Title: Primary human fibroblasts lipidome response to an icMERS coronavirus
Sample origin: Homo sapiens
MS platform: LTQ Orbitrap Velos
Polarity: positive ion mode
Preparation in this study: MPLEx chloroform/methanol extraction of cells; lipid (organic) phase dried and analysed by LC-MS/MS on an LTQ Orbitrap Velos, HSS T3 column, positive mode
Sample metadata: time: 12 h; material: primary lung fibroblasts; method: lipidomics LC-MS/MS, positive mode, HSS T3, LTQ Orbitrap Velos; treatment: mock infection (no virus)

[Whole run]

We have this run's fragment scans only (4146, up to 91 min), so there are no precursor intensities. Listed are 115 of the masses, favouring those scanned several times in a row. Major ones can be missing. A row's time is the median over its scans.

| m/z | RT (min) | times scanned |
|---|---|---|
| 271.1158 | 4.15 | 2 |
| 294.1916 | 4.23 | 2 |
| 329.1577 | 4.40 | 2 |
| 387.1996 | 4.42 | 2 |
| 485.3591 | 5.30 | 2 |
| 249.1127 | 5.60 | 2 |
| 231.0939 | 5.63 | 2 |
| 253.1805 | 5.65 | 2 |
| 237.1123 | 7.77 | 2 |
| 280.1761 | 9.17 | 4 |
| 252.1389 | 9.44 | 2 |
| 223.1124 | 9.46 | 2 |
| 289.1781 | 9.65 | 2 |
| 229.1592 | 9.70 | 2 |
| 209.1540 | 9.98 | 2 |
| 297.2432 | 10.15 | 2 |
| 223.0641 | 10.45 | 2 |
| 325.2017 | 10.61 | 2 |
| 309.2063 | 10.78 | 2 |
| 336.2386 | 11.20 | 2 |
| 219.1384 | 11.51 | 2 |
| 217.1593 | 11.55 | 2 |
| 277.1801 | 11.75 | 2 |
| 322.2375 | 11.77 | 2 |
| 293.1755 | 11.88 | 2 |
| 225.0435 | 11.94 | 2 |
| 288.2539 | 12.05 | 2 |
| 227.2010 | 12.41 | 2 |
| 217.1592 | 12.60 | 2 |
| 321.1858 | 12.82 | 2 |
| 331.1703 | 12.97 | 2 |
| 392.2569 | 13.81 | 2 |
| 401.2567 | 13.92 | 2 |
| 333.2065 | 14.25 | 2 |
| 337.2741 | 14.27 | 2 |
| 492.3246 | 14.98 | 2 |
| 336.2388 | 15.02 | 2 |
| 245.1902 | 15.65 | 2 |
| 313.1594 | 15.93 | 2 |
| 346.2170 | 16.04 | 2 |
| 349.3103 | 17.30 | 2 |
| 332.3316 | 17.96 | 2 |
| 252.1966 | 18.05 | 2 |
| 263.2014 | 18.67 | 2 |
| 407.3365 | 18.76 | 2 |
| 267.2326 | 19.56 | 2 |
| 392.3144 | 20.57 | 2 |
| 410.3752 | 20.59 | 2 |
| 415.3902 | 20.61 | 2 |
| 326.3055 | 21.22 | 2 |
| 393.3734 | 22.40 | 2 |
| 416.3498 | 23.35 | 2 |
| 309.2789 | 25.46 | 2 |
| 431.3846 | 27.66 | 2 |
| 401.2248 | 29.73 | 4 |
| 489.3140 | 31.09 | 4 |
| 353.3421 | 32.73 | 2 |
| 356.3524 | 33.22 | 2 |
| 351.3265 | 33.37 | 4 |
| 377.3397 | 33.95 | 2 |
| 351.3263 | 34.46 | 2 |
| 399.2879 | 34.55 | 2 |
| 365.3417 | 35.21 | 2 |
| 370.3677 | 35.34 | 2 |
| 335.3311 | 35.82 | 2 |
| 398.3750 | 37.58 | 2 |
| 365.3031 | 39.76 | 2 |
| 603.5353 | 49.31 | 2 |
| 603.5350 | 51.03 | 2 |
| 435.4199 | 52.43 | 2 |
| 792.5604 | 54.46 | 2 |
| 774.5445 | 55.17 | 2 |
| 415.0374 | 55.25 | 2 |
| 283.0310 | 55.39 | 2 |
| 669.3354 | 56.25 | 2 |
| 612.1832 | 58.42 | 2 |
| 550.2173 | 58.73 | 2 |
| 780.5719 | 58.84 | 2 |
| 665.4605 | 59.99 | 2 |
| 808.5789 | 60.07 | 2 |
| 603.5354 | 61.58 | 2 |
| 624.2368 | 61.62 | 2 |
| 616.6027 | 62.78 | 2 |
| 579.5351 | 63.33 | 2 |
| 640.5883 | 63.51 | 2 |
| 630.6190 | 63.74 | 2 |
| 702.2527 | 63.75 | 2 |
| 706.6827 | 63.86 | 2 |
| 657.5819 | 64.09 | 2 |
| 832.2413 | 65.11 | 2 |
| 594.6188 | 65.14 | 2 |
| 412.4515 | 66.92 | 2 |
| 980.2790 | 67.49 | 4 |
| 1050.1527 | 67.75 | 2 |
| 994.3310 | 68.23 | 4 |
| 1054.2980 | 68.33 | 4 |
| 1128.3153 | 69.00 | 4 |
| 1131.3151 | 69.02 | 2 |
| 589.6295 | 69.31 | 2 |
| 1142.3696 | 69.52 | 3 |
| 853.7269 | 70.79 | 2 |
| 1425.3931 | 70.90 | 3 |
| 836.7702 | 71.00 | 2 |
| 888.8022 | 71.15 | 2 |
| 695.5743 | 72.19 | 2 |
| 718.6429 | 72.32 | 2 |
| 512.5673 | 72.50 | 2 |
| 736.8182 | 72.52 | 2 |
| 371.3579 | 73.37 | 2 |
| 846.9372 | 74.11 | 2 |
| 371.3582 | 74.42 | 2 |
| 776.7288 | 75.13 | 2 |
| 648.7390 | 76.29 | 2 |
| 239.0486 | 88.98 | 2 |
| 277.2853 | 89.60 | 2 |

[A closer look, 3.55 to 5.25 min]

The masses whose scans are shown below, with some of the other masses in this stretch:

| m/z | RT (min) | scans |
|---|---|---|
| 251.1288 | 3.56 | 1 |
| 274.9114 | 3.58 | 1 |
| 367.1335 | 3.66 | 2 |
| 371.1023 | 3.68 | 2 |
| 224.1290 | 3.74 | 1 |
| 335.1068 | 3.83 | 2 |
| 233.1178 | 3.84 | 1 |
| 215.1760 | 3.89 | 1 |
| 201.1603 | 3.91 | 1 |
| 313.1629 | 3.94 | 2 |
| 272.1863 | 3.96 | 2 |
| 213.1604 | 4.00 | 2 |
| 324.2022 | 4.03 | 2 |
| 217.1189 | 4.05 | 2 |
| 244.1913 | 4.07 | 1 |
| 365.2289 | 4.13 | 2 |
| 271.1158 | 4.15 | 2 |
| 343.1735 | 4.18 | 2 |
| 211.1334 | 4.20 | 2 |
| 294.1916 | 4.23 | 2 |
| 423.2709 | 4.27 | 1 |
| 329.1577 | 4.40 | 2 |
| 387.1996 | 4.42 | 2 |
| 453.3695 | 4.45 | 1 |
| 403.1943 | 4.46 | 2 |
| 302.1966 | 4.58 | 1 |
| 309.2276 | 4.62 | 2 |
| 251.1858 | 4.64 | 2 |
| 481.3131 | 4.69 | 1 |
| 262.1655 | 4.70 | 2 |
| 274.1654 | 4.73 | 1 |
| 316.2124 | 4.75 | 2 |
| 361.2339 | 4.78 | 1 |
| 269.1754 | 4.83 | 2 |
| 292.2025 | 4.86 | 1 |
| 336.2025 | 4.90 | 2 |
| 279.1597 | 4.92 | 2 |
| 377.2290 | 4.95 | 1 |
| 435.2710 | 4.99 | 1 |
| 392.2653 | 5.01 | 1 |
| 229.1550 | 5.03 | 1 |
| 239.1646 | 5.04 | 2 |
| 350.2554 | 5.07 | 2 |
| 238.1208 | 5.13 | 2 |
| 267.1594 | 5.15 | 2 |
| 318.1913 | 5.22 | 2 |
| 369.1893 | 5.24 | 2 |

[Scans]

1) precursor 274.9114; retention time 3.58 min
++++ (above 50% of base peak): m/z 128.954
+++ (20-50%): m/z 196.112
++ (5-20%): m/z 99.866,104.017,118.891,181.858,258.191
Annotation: Likely inorganic or metal-containing ion.

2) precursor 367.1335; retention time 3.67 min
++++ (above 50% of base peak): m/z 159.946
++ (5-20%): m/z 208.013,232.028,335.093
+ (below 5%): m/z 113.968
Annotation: Tentatively COC(=O)C(NC(=O)Cc1ccccc1)C1NC(C(=O)O)C(C)(C)S1 (C17H22N2O5S, [M+H]+). A better scan would help confirm this.
Candidates for C17H22N2O5S [M+H]+, with the chance of each:
COC(=O)C(NC(=O)Cc1ccccc1)C1NC(C(=O)O)C(C)(C)S1: 0.67
not listed: 0.33
Peak assignments:
m/z 159.946 C4O5S+•
m/z 232.028 C8H10NO5S+

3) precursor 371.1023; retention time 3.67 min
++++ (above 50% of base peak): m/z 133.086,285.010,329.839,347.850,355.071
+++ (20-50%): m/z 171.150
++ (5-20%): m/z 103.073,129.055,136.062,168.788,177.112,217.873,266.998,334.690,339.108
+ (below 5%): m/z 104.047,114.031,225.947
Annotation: Likely siloxane background ion. A better scan would help confirm this.

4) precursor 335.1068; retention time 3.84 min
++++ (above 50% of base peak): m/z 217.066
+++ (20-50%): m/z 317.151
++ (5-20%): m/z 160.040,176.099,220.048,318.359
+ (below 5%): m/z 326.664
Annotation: Ion formula C16H19N2O4S+; adduct and structure open. A better scan would help confirm this.

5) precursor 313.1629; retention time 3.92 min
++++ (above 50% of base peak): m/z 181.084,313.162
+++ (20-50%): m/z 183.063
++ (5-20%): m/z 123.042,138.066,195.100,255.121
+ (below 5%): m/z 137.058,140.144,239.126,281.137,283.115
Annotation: Likely formula C14H26O6 ([M+Na]+, ion C14H26NaO6+).
Peak assignments:
m/z 123.042 C5H8NaO2+
m/z 181.084 C8H14NaO3+
m/z 183.063 C7H12NaO4+
m/z 195.100 C9H16NaO3+
m/z 255.121 C11H20NaO5+
m/z 313.162 precursor

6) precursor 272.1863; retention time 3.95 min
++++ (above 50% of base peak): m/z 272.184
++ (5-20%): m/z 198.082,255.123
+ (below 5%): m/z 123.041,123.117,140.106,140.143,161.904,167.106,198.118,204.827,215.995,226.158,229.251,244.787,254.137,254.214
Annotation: Losses from the precursor: C5H8O4 to 140.143. Fragments with one fitting formula: 140.143 C9H18N+, 123.117 C9H15+.

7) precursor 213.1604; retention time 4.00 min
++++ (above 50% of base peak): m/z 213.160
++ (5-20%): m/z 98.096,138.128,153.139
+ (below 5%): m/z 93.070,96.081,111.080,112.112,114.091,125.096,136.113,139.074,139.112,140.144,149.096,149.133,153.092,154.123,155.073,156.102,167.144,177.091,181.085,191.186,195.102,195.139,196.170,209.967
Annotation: Ion formula probably C11H21N2O2+.
Peak assignments:
m/z 96.081 C6H10N+
m/z 98.096 C6H12N+
m/z 112.112 C7H14N+
m/z 114.091 C6H12NO+
m/z 138.128 C9H16N+
m/z 139.112 C9H15O+
m/z 140.144 C9H18N+
m/z 149.096 C10H13O+
m/z 153.092 C9H13O2+
m/z 153.139 C9H17N2+
m/z 156.102 C8H14NO2+
m/z 213.160 precursor

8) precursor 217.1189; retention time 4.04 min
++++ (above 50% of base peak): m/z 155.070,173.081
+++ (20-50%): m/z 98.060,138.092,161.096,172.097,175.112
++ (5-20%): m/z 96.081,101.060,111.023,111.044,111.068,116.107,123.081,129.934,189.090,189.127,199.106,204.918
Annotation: Ion formula probably C9H17N2O4+.
Peak assignments:
m/z 96.081 C6H10N+
m/z 98.060 C5H8NO+
m/z 101.060 C5H9O2+
m/z 111.044 C6H7O2+
m/z 116.107 C6H14NO+
m/z 123.081 C8H11O+
m/z 138.092 C8H12NO+
m/z 155.070 C8H11O3+
m/z 172.097 C8H14NO3+
m/z 173.081 C8H13O4+

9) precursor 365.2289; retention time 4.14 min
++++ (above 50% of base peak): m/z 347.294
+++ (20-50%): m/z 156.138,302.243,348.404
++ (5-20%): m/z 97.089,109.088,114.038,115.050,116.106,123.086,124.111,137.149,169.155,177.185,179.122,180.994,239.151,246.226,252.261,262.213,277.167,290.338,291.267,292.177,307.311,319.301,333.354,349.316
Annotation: Fragments with one fitting formula: 156.138 C9H18NO+, 115.050 C4H7N2O2+.

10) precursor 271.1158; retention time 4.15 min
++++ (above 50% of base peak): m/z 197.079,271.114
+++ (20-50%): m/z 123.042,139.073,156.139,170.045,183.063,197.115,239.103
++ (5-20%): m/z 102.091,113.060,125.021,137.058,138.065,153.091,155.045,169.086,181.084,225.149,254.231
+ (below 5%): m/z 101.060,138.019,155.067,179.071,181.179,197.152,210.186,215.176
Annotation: Ion formula probably C11H20NaO6+. This spectrum alone may not be enough to confirm it.
Peak assignments:
m/z 113.060 C6H9O2+
m/z 123.042 C5H8NaO2+
m/z 125.021 C4H6NaO3+
m/z 137.058 C6H10NaO2+
m/z 139.073 C6H12NaO2+
m/z 153.091 C9H13O2+
m/z 169.086 C9H13O3+
m/z 181.084 C8H14NaO3+
m/z 183.063 C7H12NaO4+
m/z 197.079 C8H14NaO4+
m/z 197.115 C9H18NaO3+
m/z 271.114 precursor

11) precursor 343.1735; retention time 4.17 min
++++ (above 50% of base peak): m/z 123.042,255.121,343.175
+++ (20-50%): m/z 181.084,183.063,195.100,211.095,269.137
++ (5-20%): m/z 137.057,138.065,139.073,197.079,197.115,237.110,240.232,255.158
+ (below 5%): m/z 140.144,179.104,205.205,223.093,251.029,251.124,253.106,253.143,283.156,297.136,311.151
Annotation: Losses from the precursor: C6H10O4 to 197.115. Formula candidates: C15H28NaO7+ 0.11.

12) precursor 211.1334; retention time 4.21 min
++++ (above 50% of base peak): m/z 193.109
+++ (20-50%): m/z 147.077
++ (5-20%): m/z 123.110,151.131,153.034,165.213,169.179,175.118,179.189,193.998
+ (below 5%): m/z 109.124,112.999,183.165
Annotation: Ion formula C12H19O3+; adduct and structure open. A better scan would help confirm this. Some main peaks are unassigned, so the spectrum may be mixed.

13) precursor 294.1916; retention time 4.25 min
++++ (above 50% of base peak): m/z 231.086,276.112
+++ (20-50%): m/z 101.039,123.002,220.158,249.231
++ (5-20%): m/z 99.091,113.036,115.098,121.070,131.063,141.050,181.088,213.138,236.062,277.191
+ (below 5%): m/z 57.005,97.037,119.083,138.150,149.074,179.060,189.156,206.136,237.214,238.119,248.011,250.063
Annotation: Fragments with one fitting formula: 115.098 C4H11N4+, 99.091 C5H11N2+.

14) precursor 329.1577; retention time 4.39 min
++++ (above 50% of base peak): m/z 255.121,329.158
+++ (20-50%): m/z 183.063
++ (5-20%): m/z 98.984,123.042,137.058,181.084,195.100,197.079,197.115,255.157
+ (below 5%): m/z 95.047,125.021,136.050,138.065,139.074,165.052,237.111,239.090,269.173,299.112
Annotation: Losses from the precursor: C2H2O3 to 255.157, C5H8O4 to 197.115. Formula candidates: C14H26NaO7+ 0.15.

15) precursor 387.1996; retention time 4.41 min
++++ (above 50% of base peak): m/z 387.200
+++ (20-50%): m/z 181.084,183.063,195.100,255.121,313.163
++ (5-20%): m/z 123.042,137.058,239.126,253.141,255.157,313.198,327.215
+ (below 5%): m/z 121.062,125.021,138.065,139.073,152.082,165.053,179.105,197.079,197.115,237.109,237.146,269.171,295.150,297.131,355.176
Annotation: Likely formula C17H32O8 ([M+Na]+, ion C17H32NaO8+).
Peak assignments:
m/z 123.042 C5H8NaO2+
m/z 137.058 C6H10NaO2+
m/z 139.073 C6H12NaO2+
m/z 181.084 C8H14NaO3+
m/z 183.063 C7H12NaO4+
m/z 195.100 C9H16NaO3+
m/z 197.079 C8H14NaO4+
m/z 197.115 C9H18NaO3+
m/z 237.146 C12H22NaO3+
m/z 239.126 C11H20NaO4+
m/z 253.141 C12H22NaO4+
m/z 255.121 C11H20NaO5+
m/z 255.157 C12H24NaO4+
m/z 313.163 C14H26NaO6+
m/z 313.198 C15H30NaO5+
m/z 387.200 precursor

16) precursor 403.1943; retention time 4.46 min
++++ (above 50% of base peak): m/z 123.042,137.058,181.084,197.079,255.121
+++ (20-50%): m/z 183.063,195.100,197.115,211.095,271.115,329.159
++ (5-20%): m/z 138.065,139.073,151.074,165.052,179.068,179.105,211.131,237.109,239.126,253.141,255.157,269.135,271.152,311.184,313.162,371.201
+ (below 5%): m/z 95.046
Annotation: Likely formula C17H32O9 ([M+Na]+, ion C17H32NaO9+).
Peak assignments:
m/z 95.046 C4H8NaO+
m/z 123.042 C5H8NaO2+
m/z 137.058 C6H10NaO2+
m/z 139.073 C6H12NaO2+
m/z 151.074 C7H12NaO2+
m/z 165.052 C7H10NaO3+
m/z 179.068 C8H12NaO3+
m/z 179.105 C9H16NaO2+
m/z 181.084 C8H14NaO3+
m/z 183.063 C7H12NaO4+
m/z 195.100 C9H16NaO3+
m/z 197.079 C8H14NaO4+
m/z 197.115 C9H18NaO3+
m/z 211.095 C9H16NaO4+
m/z 211.131 C10H20NaO3+
m/z 237.109 C11H18NaO4+
m/z 239.126 C11H20NaO4+
m/z 253.141 C12H22NaO4+
m/z 255.121 C11H20NaO5+
m/z 255.157 C12H24NaO4+
m/z 271.115 C11H20NaO6+
m/z 271.152 C12H24NaO5+
m/z 313.162 C14H26NaO6+

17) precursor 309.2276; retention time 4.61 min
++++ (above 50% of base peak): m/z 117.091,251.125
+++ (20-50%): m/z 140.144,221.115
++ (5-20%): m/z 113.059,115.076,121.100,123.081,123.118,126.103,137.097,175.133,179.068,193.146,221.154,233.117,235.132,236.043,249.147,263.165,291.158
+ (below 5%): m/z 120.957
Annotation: Likely formula C15H32O6 ([M+H]+, ion C15H33O6+). A better scan would help confirm this.
Candidates for C15H32O6 [M+H]+, with the chance of each:
PPG (5), CC(O)COC(C)COC(C)COC(C)COC(C)CO: 0.24
OCCCOCCCOCCCOCCCOCCCO: 0.05
CC(O)COCC(C)OC(C)COCC(C)OC(C)CO: 0.05
COC(C)COCC(C)OCCOC(C)COCC(C)O: 0.03
not listed: 0.63
Peak assignments:
m/z 113.059 C6H9O2+
m/z 115.076 C6H11O2+
m/z 117.091 C6H13O2+
m/z 123.081 C8H11O+
m/z 123.118 C9H15+
m/z 137.097 C9H13O+
m/z 175.133 C9H19O3+
m/z 221.154 C14H21O2+

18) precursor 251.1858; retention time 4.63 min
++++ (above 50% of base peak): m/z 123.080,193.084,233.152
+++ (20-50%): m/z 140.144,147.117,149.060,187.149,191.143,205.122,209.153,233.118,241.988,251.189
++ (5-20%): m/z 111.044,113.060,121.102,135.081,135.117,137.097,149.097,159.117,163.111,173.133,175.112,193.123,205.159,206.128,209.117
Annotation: Ion formula probably C12H27O5+. This spectrum alone may not be enough to confirm it.

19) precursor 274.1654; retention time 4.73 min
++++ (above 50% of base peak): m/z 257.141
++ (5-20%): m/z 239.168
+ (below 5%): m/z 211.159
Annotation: Ion formula C13H24NO5+; adduct and structure open. A better scan would help confirm this.

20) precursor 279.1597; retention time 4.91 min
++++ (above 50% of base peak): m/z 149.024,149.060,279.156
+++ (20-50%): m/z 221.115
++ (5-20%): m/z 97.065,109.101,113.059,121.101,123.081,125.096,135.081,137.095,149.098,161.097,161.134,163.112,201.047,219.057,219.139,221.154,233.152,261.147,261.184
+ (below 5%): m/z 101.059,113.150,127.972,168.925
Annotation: Likely formula C16H22O4 ([M+H]+, ion C16H23O4+). A better scan would help confirm this.
Candidates for C16H22O4 [M+H]+, with the chance of each:
Dibutyl phthalate, CCCCOC(=O)c1ccccc1C(=O)OCCCC: 0.11
not listed: 0.89
Peak assignments:
m/z 97.065 C6H9O+
m/z 109.101 C8H13+
m/z 113.059 C6H9O2+
m/z 121.101 C9H13+
m/z 123.081 C8H11O+
m/z 125.096 C8H13O+
m/z 135.081 C9H11O+
m/z 137.095 C9H13O+
m/z 149.024 C8H5O3+
m/z 149.060 C9H9O2+
m/z 161.097 C11H13O+
m/z 163.112 C11H15O+
m/z 219.139 C14H19O2+
m/z 221.154 C14H21O2+

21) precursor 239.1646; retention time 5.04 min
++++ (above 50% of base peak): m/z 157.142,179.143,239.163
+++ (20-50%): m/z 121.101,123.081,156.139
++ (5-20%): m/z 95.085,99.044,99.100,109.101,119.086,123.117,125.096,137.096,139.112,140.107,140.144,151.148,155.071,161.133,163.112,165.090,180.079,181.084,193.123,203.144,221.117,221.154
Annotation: Losses from the precursor: H2O to 221.154, C2H4O2 to 179.143. Fragments with one fitting formula: 163.112 C11H15O+, 161.133 C12H17+, 155.071 C8H11O3+, 151.148 C11H19+, 139.112 C9H15O+, 137.096 C9H13O+, 125.096 C8H13O+, 123.117 C9H15+, 123.081 C8H11O+, 121.101 C9H13+, 119.086 C9H11+, 109.101 C8H13+, 99.044 C5H7O2+, 95.085 C7H11+.

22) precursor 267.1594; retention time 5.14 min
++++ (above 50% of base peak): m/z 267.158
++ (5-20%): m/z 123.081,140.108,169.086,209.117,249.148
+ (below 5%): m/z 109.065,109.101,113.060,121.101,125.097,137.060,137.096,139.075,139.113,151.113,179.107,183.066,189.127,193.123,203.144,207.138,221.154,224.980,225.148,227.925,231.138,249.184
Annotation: Likely formula C15H22O4 ([M+H]+, ion C15H23O4+).
Peak assignments:
m/z 109.065 C7H9O+
m/z 109.101 C8H13+
m/z 113.060 C6H9O2+
m/z 121.101 C9H13+
m/z 123.081 C8H11O+
m/z 125.097 C8H13O+
m/z 137.060 C8H9O2+
m/z 137.096 C9H13O+
m/z 139.075 C8H11O2+
m/z 139.113 C9H15O+
m/z 151.113 C10H15O+
m/z 169.086 C9H13O3+
m/z 179.107 C11H15O2+
m/z 183.066 C9H11O4+
m/z 189.127 C13H17O+
m/z 193.123 C12H17O2+
m/z 203.144 C14H19O+
m/z 207.138 C13H19O2+
m/z 209.117 C12H17O3+
m/z 221.154 C14H21O2+
m/z 225.148 C13H21O3+
m/z 231.138 C15H19O2+
m/z 249.148 C15H21O3+
m/z 267.158 precursor

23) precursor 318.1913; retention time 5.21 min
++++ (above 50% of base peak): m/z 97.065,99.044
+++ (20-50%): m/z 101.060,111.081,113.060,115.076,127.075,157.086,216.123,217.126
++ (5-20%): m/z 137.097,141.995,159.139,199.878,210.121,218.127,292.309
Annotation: Formula candidates: C15H28NO6+ 0.65. Top candidate: [M+H]+ of C15H27NO6. Under C15H28NO6+: fragment formulas: 216.123 C10H18NO4+, 159.139 C9H19O2+, 157.086 C8H13O3+, 127.075 C7H11O2+, 115.076 C6H11O2+, 113.060 C6H9O2+, 111.081 C7H11O+, 101.060 C5H9O2+, 99.044 C5H7O2+, 97.065 C6H9O+.

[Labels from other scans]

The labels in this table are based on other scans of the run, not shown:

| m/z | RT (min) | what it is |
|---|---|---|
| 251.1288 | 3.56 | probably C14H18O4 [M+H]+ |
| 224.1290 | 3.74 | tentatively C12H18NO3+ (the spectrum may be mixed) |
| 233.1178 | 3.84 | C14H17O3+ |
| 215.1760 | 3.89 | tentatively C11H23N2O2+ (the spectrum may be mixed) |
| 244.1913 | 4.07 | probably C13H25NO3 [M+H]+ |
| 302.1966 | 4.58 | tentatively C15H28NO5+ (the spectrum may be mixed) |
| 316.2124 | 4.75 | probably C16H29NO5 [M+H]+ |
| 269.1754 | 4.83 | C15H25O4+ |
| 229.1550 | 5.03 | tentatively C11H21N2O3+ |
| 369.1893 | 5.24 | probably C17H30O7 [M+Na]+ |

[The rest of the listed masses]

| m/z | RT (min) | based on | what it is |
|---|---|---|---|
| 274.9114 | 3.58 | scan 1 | probably an inorganic or metal-containing ion |
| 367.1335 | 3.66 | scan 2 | tentatively COC(=O)C(NC(=O)Cc1ccccc1)C1NC(C(=O)O)C(C)(C)S1, C17H22N2O5S [M+H]+ |
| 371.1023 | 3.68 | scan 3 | probably a siloxane background ion |
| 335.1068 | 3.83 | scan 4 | probably C16H19N2O4S+ |
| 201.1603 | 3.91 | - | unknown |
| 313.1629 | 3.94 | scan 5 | probably C14H26O6 [M+Na]+ |
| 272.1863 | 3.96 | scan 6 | unknown |
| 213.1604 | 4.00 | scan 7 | tentatively C11H21N2O2+ |
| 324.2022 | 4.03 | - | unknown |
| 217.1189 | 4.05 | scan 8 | tentatively C9H17N2O4+ |
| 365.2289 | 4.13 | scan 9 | unknown |
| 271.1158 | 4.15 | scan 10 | tentatively C11H20NaO6+ |
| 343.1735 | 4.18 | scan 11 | unknown |
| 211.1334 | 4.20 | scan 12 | probably C12H19O3+ (the spectrum may be mixed) |
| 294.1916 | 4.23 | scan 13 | unknown |
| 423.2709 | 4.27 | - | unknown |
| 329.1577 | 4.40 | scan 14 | unknown |
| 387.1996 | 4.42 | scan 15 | probably C17H32O8 [M+Na]+ |
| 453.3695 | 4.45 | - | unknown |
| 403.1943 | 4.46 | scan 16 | probably C17H32O9 [M+Na]+ |
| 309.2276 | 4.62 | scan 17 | probably C15H32O6 [M+H]+ |
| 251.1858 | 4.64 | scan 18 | tentatively C12H27O5+ |
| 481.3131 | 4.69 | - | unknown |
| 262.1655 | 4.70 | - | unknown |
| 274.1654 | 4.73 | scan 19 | probably C13H24NO5+ |
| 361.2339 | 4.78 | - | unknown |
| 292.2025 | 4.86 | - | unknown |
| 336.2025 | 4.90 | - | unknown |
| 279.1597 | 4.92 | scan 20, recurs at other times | probably C16H22O4 [M+H]+ (perhaps background, or a peak's tail) |
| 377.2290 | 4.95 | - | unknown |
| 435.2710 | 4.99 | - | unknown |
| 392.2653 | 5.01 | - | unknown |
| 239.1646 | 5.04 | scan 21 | unknown |
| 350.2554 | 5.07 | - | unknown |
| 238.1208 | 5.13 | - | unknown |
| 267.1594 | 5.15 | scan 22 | probably C15H22O4 [M+H]+ |
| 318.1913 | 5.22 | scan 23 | unknown |